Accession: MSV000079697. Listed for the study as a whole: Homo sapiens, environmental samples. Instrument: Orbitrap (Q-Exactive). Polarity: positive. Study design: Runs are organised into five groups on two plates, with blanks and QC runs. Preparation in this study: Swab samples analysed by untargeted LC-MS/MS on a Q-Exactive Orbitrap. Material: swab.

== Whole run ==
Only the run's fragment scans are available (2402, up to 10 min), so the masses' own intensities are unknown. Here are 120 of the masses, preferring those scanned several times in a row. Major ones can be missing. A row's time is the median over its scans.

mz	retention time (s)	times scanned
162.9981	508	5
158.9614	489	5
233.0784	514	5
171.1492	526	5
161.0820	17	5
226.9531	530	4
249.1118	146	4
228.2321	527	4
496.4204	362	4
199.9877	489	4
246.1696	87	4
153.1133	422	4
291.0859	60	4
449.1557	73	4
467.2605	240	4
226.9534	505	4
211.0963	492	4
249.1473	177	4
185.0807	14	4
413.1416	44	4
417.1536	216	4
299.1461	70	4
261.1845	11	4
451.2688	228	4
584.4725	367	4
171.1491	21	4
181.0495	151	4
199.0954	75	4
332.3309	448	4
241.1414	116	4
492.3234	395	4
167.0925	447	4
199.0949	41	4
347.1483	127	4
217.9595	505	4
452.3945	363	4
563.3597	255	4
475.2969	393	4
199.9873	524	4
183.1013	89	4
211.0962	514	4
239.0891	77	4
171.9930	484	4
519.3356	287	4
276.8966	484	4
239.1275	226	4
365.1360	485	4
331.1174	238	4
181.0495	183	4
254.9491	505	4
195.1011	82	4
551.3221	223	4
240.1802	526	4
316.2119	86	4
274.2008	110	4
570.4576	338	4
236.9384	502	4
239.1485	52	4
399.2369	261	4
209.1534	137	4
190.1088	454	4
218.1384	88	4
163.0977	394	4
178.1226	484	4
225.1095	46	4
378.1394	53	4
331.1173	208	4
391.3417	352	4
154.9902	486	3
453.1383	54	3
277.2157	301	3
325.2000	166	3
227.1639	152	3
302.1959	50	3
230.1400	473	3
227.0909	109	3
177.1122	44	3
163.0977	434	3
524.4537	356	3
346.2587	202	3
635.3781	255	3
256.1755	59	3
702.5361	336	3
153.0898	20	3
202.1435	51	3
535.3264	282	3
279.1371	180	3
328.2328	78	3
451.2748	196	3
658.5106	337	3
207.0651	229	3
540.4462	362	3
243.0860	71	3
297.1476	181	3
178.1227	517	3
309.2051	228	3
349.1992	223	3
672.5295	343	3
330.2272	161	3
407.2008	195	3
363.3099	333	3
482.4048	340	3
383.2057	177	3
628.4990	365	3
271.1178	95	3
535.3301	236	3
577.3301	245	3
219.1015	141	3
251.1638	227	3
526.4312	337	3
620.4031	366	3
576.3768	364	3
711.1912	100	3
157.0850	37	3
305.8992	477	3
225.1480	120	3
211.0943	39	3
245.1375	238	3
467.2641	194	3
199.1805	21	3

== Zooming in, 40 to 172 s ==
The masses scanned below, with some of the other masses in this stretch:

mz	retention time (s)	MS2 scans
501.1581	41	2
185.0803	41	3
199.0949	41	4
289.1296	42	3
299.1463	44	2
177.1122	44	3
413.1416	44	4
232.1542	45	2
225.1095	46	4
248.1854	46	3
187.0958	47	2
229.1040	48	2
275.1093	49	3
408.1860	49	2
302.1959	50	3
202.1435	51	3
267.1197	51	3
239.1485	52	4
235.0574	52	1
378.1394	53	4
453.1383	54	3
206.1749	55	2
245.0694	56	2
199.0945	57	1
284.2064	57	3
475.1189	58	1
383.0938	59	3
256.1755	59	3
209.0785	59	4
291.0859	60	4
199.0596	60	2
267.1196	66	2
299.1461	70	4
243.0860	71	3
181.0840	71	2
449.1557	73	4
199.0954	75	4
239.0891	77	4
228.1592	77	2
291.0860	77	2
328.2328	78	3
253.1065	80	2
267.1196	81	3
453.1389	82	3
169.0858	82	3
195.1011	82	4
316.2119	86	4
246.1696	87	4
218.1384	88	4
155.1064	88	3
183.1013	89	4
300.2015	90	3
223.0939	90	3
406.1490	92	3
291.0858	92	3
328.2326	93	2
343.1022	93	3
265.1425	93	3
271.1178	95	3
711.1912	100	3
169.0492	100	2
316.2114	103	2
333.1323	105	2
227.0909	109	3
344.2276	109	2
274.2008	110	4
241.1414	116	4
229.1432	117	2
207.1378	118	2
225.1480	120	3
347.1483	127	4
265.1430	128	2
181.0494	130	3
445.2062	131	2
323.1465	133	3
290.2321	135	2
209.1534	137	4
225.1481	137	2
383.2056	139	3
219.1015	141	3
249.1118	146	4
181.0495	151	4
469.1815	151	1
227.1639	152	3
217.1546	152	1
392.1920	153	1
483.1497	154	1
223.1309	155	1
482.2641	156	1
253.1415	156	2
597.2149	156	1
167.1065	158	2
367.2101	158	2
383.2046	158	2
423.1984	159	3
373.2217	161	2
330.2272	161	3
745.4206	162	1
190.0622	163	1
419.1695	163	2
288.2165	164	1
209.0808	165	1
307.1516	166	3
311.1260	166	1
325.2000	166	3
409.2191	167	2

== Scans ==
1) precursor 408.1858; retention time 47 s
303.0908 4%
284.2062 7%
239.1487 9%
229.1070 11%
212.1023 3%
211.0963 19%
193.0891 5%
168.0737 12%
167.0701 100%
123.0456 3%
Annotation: [M+NH4]+ of C17H26O10; a weak lead is COc1cc(CC(O)CO)cc(OC)c1OC1OC(CO)C(O)C(O)C1O or something close to it. (p = 0.52)

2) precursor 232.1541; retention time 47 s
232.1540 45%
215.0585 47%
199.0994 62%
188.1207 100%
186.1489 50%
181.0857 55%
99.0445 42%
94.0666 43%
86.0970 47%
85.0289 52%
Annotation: Tentative composition C11H22NO4+. Much of the strong signal is not assigned to this ion.

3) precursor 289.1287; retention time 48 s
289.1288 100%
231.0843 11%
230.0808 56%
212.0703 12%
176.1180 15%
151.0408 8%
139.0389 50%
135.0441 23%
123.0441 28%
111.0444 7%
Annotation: Likely formula C14H16N4O3 ([M+H]+, ion C14H17N4O3+). (p = 0.77)

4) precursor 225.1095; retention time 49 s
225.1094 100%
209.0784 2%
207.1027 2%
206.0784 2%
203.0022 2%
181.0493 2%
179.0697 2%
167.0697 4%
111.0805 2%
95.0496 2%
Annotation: Tentative composition C10H18NaO4+. A better scan would help confirm this.

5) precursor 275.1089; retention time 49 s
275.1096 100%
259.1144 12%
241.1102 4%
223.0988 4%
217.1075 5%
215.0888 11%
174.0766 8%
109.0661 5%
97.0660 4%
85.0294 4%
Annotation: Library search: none. Formula: undetermined. Losses from the precursor: C2H4O2 to 215.0888.

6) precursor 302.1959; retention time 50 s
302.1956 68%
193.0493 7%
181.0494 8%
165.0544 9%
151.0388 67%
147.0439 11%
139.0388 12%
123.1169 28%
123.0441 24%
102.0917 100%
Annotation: Likely CC1(C)CC(OC(=O)CCC(=O)O)CC(C)(C)N1CCO (C15H27NO5, [M+H]+). (p = 0.71).
Chance of each structure for C15H27NO5 [M+H]+:
- CC1(C)CC(OC(=O)CCC(=O)O)CC(C)(C)N1CCO: 71%
- not listed: 29%

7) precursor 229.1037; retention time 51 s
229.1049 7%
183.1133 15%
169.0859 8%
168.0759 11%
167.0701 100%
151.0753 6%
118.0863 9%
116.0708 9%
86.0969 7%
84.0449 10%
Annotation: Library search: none. Formula: undetermined.

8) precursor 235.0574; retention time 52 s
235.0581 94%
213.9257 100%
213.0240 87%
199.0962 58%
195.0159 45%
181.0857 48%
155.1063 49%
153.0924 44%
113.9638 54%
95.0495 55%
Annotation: Tentative composition C10H12NaO5+. A better scan would help confirm this. Much of the strong signal is not assigned to this ion.

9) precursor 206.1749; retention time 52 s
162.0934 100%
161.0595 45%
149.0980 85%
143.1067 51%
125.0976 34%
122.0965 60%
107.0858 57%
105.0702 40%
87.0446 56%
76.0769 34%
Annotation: Tentative composition C10H24NO3+. Much of the strong signal is not assigned to this ion.

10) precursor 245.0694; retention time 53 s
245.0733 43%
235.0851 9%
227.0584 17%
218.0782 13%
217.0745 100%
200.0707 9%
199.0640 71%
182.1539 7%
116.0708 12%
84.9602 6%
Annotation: Likely metal adduct ion. A better scan would help confirm this. (p = 0.83)

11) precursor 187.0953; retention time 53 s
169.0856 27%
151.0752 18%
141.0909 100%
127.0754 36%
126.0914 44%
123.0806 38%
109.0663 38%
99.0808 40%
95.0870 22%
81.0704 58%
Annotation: Tentative composition C9H15O4+. A better scan would help confirm this. (p = 0.59)

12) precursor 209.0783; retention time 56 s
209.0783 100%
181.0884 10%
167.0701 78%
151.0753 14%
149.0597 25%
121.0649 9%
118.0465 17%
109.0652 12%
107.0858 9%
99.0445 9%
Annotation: Likely formula C9H14O4 ([M+Na]+, ion C9H14NaO4+). A better scan would help confirm this. (p = 0.81)

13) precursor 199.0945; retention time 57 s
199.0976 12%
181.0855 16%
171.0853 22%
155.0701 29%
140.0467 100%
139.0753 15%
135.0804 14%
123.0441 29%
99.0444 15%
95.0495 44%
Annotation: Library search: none. Formula: undetermined. By mass alone: 155.0701 C8H11O3+, 123.0441 C7H7O2+.

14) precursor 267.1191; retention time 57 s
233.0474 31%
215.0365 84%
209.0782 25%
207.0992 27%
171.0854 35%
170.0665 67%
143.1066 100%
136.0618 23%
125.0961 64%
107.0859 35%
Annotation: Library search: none. Formula: undetermined. Losses from the precursor: C2H4O2 to 207.0992. By mass alone: 143.1066 C8H15O2+, 136.0618 C5H6N5+, 107.0859 C8H11+.

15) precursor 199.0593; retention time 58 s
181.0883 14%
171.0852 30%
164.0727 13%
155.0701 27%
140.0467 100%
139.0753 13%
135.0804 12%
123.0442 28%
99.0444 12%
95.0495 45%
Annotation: [M+H]+ of C9H10O5; a weak lead is Syringic acid, COc1cc(C(=O)O)cc(OC)c1O or something close to it. (p = 0.53).
Chance of each structure for C9H10O5 [M+H]+:
- Syringic acid, COc1cc(C(=O)O)cc(OC)c1O: 33%
- 3-Hydroxy-4,5-dimethoxybenzoic acid, COc1cc(C(=O)O)cc(O)c1OC: 16%
- not listed: 51%

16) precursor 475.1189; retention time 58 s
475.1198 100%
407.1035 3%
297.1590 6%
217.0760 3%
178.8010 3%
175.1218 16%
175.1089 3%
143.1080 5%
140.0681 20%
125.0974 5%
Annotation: Composition C21H24NaO11+; not identified further. This ion alone may not settle the call.

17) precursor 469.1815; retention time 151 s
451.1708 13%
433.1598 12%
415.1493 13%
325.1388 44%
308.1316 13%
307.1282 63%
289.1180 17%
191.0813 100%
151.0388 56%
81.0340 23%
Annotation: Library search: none. Candidate ion formulas, none certain: C22H33N2O5S2+ 0.13. Losses from the precursor: H2O to 451.1708, 3 H2O to 415.1493, C6H10O5 to 307.1282, C6H12O6 to 289.1180. By mass alone: 81.0340 C5H5O+.

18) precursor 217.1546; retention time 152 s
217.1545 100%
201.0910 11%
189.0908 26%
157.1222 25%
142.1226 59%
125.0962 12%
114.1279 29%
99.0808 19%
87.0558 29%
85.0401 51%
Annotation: Tentative composition C10H21N2O3+. (p = 0.81)

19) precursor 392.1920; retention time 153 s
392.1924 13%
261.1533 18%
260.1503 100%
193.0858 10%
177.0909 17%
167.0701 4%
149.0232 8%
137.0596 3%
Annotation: Likely magnesium adduct ion: MgC16H33N2O5Cl+. (p = 0.54)

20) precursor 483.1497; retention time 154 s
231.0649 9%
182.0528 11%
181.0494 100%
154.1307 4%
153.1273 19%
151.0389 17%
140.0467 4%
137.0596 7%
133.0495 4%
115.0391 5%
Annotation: Likely formula C22H26O12 ([M+H]+, ion C22H27O12+). (p = 1.00).
Chance of each structure for C22H26O12 [M+H]+:
- COc1cc(OC2OC(COC(=O)c3cc(OC)c(O)c(OC)c3)C(O)C(O)C2O)ccc1O: 13%
- 4-Hydroxy-2-methoxyphenol 1-O-(6-O-syringoyl)glucoside, COc1cc(O)ccc1OC1OC(COC(=O)c2cc(OC)c(O)c(OC)c2)C(O)C(O)C1O: 7%
- not listed: 80%

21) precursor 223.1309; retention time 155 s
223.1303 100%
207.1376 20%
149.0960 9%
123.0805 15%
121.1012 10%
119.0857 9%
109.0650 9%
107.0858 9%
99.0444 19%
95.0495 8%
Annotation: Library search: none. Formula: undetermined. By mass alone: 149.0960 C10H13O+, 99.0444 C5H7O2+.

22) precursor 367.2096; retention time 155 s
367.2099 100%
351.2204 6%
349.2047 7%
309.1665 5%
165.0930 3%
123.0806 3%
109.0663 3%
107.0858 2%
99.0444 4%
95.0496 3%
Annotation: Tentative composition C18H32NaO6+. (p = 0.77)

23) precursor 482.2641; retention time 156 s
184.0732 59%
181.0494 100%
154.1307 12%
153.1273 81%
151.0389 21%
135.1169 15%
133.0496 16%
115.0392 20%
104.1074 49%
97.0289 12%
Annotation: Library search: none. Candidate ion formulas, none certain: C27H36N3O5+ 0.42. By mass alone: 153.1273 C10H17O+, 135.1169 C10H15+, 133.0496 C5H9O4+, 115.0392 C5H7O3+, 104.1074 C5H14NO+.

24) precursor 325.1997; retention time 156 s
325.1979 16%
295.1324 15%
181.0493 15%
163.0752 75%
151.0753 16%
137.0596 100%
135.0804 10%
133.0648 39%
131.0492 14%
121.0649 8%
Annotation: Tentative composition C18H29O5+. A better scan would help confirm this. (p = 0.69)

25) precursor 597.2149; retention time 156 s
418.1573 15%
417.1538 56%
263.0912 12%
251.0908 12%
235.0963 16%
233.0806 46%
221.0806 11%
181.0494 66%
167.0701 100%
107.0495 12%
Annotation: [M+H]+ of C28H36O14; a weak lead is COc1cc(C(=O)C2COC(c3cc(OC)c(OC4OC(CO)C(O)C(O)C4O)c(OC)c3)C2CO)cc(OC)c1O or something close to it. (p = 0.51) Likely class: Lignan glycosides.

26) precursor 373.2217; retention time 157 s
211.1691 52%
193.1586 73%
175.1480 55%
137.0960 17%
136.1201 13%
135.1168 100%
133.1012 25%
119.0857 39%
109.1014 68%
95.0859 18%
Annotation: Likely formula C19H32O7 ([M+H]+, ion C19H33O7+). (p = 0.98).
Chance of each structure for C19H32O7 [M+H]+:
- CC1=CC(=O)CC(C)(C)C1CCC(C)OC1OC(CO)C(O)C(O)C1O: 12%
- not listed: 88%

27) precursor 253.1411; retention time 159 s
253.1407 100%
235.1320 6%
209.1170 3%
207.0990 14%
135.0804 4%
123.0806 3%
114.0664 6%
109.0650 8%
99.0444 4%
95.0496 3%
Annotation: Tentative composition C12H22NaO4+. This spectrum alone may not be enough to confirm it. (p = 0.64)

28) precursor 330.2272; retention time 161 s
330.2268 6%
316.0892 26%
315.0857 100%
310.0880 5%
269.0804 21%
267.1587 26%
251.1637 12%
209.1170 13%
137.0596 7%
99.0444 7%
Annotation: Tentative composition C17H32NO5+. A better scan would help confirm this. Much of the strong signal is not assigned to this ion.

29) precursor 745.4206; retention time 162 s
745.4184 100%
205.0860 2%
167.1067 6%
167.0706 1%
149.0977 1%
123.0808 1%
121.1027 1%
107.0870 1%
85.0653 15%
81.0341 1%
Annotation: Tentatively HO-PEG16-OH, OCCOCCOCCOCCOCCOCCOCCOCCOCCOCCOCCOCCOCCOCCOCCOCCO (C32H66O17, [M+Na]+). This ion alone may not settle the call. (p = 0.65)

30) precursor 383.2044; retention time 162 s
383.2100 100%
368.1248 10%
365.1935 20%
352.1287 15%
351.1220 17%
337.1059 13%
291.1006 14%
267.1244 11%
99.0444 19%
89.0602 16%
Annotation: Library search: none. Formula: undetermined. Losses from the precursor: H2O to 365.1935. By mass alone: 99.0444 C5H7O2+, 89.0602 C4H9O2+.

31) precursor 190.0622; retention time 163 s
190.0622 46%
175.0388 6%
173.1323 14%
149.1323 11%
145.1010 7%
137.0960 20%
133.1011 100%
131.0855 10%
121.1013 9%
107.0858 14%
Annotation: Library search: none. Formula: undetermined. By mass alone: 107.0858 C8H11+.

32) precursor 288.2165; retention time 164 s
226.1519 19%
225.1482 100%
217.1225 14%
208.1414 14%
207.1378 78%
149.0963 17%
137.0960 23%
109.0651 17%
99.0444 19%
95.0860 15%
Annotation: Likely formula C15H26O4 ([M+NH4]+, ion C15H30NO4+). (p = 0.86)

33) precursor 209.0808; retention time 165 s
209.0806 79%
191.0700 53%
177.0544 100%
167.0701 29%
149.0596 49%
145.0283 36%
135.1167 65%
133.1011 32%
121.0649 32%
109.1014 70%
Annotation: Tentatively Sinapaldehyde, COc1cc(C=CC=O)cc(OC)c1O (C11H12O4, [M+H]+). (p = 0.53).
Chance of each structure for C11H12O4 [M+H]+:
- Sinapaldehyde, COc1cc(C=CC=O)cc(OC)c1O: 53%
- not listed: 47%

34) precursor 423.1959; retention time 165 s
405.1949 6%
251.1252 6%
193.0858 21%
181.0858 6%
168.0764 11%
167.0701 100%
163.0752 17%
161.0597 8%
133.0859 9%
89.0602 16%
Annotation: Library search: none. Candidate ion formulas, none certain: C29H27O3+ 0.26. By mass alone: 133.0859 C6H13O3+, 89.0602 C4H9O2+.

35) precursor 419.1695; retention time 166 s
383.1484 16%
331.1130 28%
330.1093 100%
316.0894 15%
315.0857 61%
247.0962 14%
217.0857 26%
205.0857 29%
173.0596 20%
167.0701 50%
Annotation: [M+H]+ of C22H26O8; probably syringaresinol, COc1cc(C2OCC3C(c4cc(OC)c(O)c(OC)c4)OCC23)cc(OC)c1O or a near isomer. (p = 0.79).
Chance of each structure for C22H26O8 [M+H]+:
- syringaresinol, COc1cc(C2OCC3C(c4cc(OC)c(O)c(OC)c4)OCC23)cc(OC)c1O: 44%
- not listed: 56%

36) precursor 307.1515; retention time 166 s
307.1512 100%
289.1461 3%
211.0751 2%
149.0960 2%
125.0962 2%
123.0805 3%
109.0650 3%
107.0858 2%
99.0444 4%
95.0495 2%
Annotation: Likely formula C15H24O5 ([M+Na]+, ion C15H24NaO5+). (p = 0.87)

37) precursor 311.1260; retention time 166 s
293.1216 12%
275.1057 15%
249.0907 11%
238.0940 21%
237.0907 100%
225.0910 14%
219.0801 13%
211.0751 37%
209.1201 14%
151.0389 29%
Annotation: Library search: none. Formula: undetermined. Losses from the precursor: 2 H2O to 275.1057.

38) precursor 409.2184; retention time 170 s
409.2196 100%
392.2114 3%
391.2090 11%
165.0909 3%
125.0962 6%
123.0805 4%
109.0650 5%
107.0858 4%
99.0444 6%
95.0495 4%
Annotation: Likely formula C20H34O7 ([M+Na]+, ion C20H34NaO7+). (p = 0.86)

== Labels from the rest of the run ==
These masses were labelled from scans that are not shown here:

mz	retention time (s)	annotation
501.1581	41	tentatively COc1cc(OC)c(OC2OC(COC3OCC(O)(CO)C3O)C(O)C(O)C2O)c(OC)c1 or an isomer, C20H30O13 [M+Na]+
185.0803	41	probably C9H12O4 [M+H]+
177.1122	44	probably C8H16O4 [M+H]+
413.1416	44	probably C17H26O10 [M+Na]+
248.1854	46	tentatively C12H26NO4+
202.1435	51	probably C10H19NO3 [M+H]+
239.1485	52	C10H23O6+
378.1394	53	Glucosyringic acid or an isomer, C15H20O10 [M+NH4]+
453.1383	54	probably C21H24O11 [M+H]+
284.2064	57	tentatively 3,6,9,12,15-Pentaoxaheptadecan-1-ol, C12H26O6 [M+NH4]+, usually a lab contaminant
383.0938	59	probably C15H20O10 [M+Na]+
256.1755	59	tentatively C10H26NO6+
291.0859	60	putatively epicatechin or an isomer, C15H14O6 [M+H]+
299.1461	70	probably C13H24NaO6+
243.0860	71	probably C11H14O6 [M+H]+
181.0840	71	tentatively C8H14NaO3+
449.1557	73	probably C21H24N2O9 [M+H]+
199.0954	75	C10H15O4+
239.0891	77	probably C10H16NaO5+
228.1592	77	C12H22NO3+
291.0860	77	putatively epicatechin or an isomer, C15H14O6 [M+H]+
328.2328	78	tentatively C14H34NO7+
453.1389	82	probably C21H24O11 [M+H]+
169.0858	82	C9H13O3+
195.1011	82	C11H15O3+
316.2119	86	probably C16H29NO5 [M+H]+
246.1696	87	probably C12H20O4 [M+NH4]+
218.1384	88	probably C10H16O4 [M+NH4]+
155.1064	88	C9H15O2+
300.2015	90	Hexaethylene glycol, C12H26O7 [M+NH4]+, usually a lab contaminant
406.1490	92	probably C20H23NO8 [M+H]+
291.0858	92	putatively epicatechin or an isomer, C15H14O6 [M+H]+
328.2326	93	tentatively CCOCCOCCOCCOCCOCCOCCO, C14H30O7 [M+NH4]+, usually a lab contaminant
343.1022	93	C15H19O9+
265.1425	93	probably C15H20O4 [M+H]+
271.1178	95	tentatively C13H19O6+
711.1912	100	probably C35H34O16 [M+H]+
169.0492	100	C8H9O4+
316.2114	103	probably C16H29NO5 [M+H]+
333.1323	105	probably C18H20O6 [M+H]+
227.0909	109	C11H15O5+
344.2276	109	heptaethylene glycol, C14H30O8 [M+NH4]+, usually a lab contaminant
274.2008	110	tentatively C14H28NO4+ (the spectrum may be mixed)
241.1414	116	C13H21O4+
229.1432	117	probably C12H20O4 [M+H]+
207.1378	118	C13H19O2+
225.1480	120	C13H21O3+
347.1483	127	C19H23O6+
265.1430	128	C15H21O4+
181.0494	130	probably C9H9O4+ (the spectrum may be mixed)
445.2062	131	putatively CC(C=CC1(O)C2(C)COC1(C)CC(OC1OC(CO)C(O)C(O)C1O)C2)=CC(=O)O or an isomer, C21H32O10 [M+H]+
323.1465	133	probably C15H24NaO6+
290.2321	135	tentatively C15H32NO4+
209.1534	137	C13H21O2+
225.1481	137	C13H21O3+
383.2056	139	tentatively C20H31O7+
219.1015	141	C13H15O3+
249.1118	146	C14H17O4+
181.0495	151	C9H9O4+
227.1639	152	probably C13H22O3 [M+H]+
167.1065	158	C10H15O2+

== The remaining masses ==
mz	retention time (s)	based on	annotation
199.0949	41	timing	probably [M+Na]+ of the molecule that gives 177.1122 (C8H16O4)
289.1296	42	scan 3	probably C14H16N4O3 [M+H]+
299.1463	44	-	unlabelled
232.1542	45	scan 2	tentatively C11H22NO4+ (the spectrum may be mixed)
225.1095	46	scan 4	tentatively C10H18NaO4+
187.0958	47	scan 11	tentatively C9H15O4+
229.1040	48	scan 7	unlabelled
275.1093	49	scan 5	unlabelled
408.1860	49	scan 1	tentatively COc1cc(CC(O)CO)cc(OC)c1OC1OC(CO)C(O)C(O)C1O or an isomer, C17H26O10 [M+NH4]+
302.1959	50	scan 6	likely CC1(C)CC(OC(=O)CCC(=O)O)CC(C)(C)N1CCO, C15H27NO5 [M+H]+, usually a lab contaminant
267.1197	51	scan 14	unlabelled
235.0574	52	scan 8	tentatively C10H12NaO5+ (the spectrum may be mixed)
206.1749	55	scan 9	tentatively C10H24NO3+ (the spectrum may be mixed)
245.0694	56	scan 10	probably a metal adduct ion
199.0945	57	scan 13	unlabelled
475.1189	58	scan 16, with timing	probably [M+Na]+ of the molecule that gives 453.1383 (C21H24O11)
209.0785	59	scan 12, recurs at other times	probably C9H14O4 [M+Na]+ (perhaps background, or a peak's tail)
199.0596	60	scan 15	tentatively Syringic acid or an isomer, C9H10O5 [M+H]+
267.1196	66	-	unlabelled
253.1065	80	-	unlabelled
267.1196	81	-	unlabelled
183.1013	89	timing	probably [M+H-H2O]+ of the molecule that gives 218.1384 (C10H16O4)
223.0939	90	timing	probably [M+Na]+ of the molecule that gives 218.1384 (C10H16O4)
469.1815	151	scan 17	unlabelled
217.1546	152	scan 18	tentatively C10H21N2O3+
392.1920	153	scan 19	probably a magnesium adduct ion
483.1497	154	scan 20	probably C22H26O12 [M+H]+
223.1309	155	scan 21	unlabelled
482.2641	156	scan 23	unlabelled
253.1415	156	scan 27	tentatively C12H22NaO4+
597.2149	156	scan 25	tentatively COc1cc(C(=O)C2COC(c3cc(OC)c(OC4OC(CO)C(O)C(O)C4O)c(OC)c3)C2CO)cc(OC)c1O or an isomer, C28H36O14 [M+H]+
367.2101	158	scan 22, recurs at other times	tentatively C18H32NaO6+ (perhaps background, or a peak's tail)
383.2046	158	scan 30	unlabelled
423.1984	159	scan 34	unlabelled
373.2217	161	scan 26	probably C19H32O7 [M+H]+
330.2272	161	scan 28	tentatively C17H32NO5+ (the spectrum may be mixed)
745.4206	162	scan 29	tentatively HO-PEG16-OH, C32H66O17 [M+Na]+, usually a lab contaminant
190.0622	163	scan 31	unlabelled
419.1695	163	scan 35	likely syringaresinol or an isomer, C22H26O8 [M+H]+
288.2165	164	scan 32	probably C15H26O4 [M+NH4]+
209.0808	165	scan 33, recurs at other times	tentatively Sinapaldehyde, C11H12O4 [M+H]+ (perhaps background, or a peak's tail)
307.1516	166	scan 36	probably C15H24O5 [M+Na]+
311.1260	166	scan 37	unlabelled
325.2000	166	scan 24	tentatively C18H29O5+
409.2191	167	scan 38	probably C20H34O7 [M+Na]+

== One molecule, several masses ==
- At 44 s, 2 masses probably come from one molecule, C8H16O4: 177.1122 [M+H]+ and 199.0949 [M+Na]+.
- At 54 s, 2 masses probably come from one molecule, C21H24O11: 453.1383 [M+H]+ and 475.1189 [M+Na]+.
- At 88 s, 3 masses probably come from one molecule, C10H16O4: 218.1384 [M+NH4]+, 223.0939 [M+Na]+ and 183.1013 [M+H-H2O]+.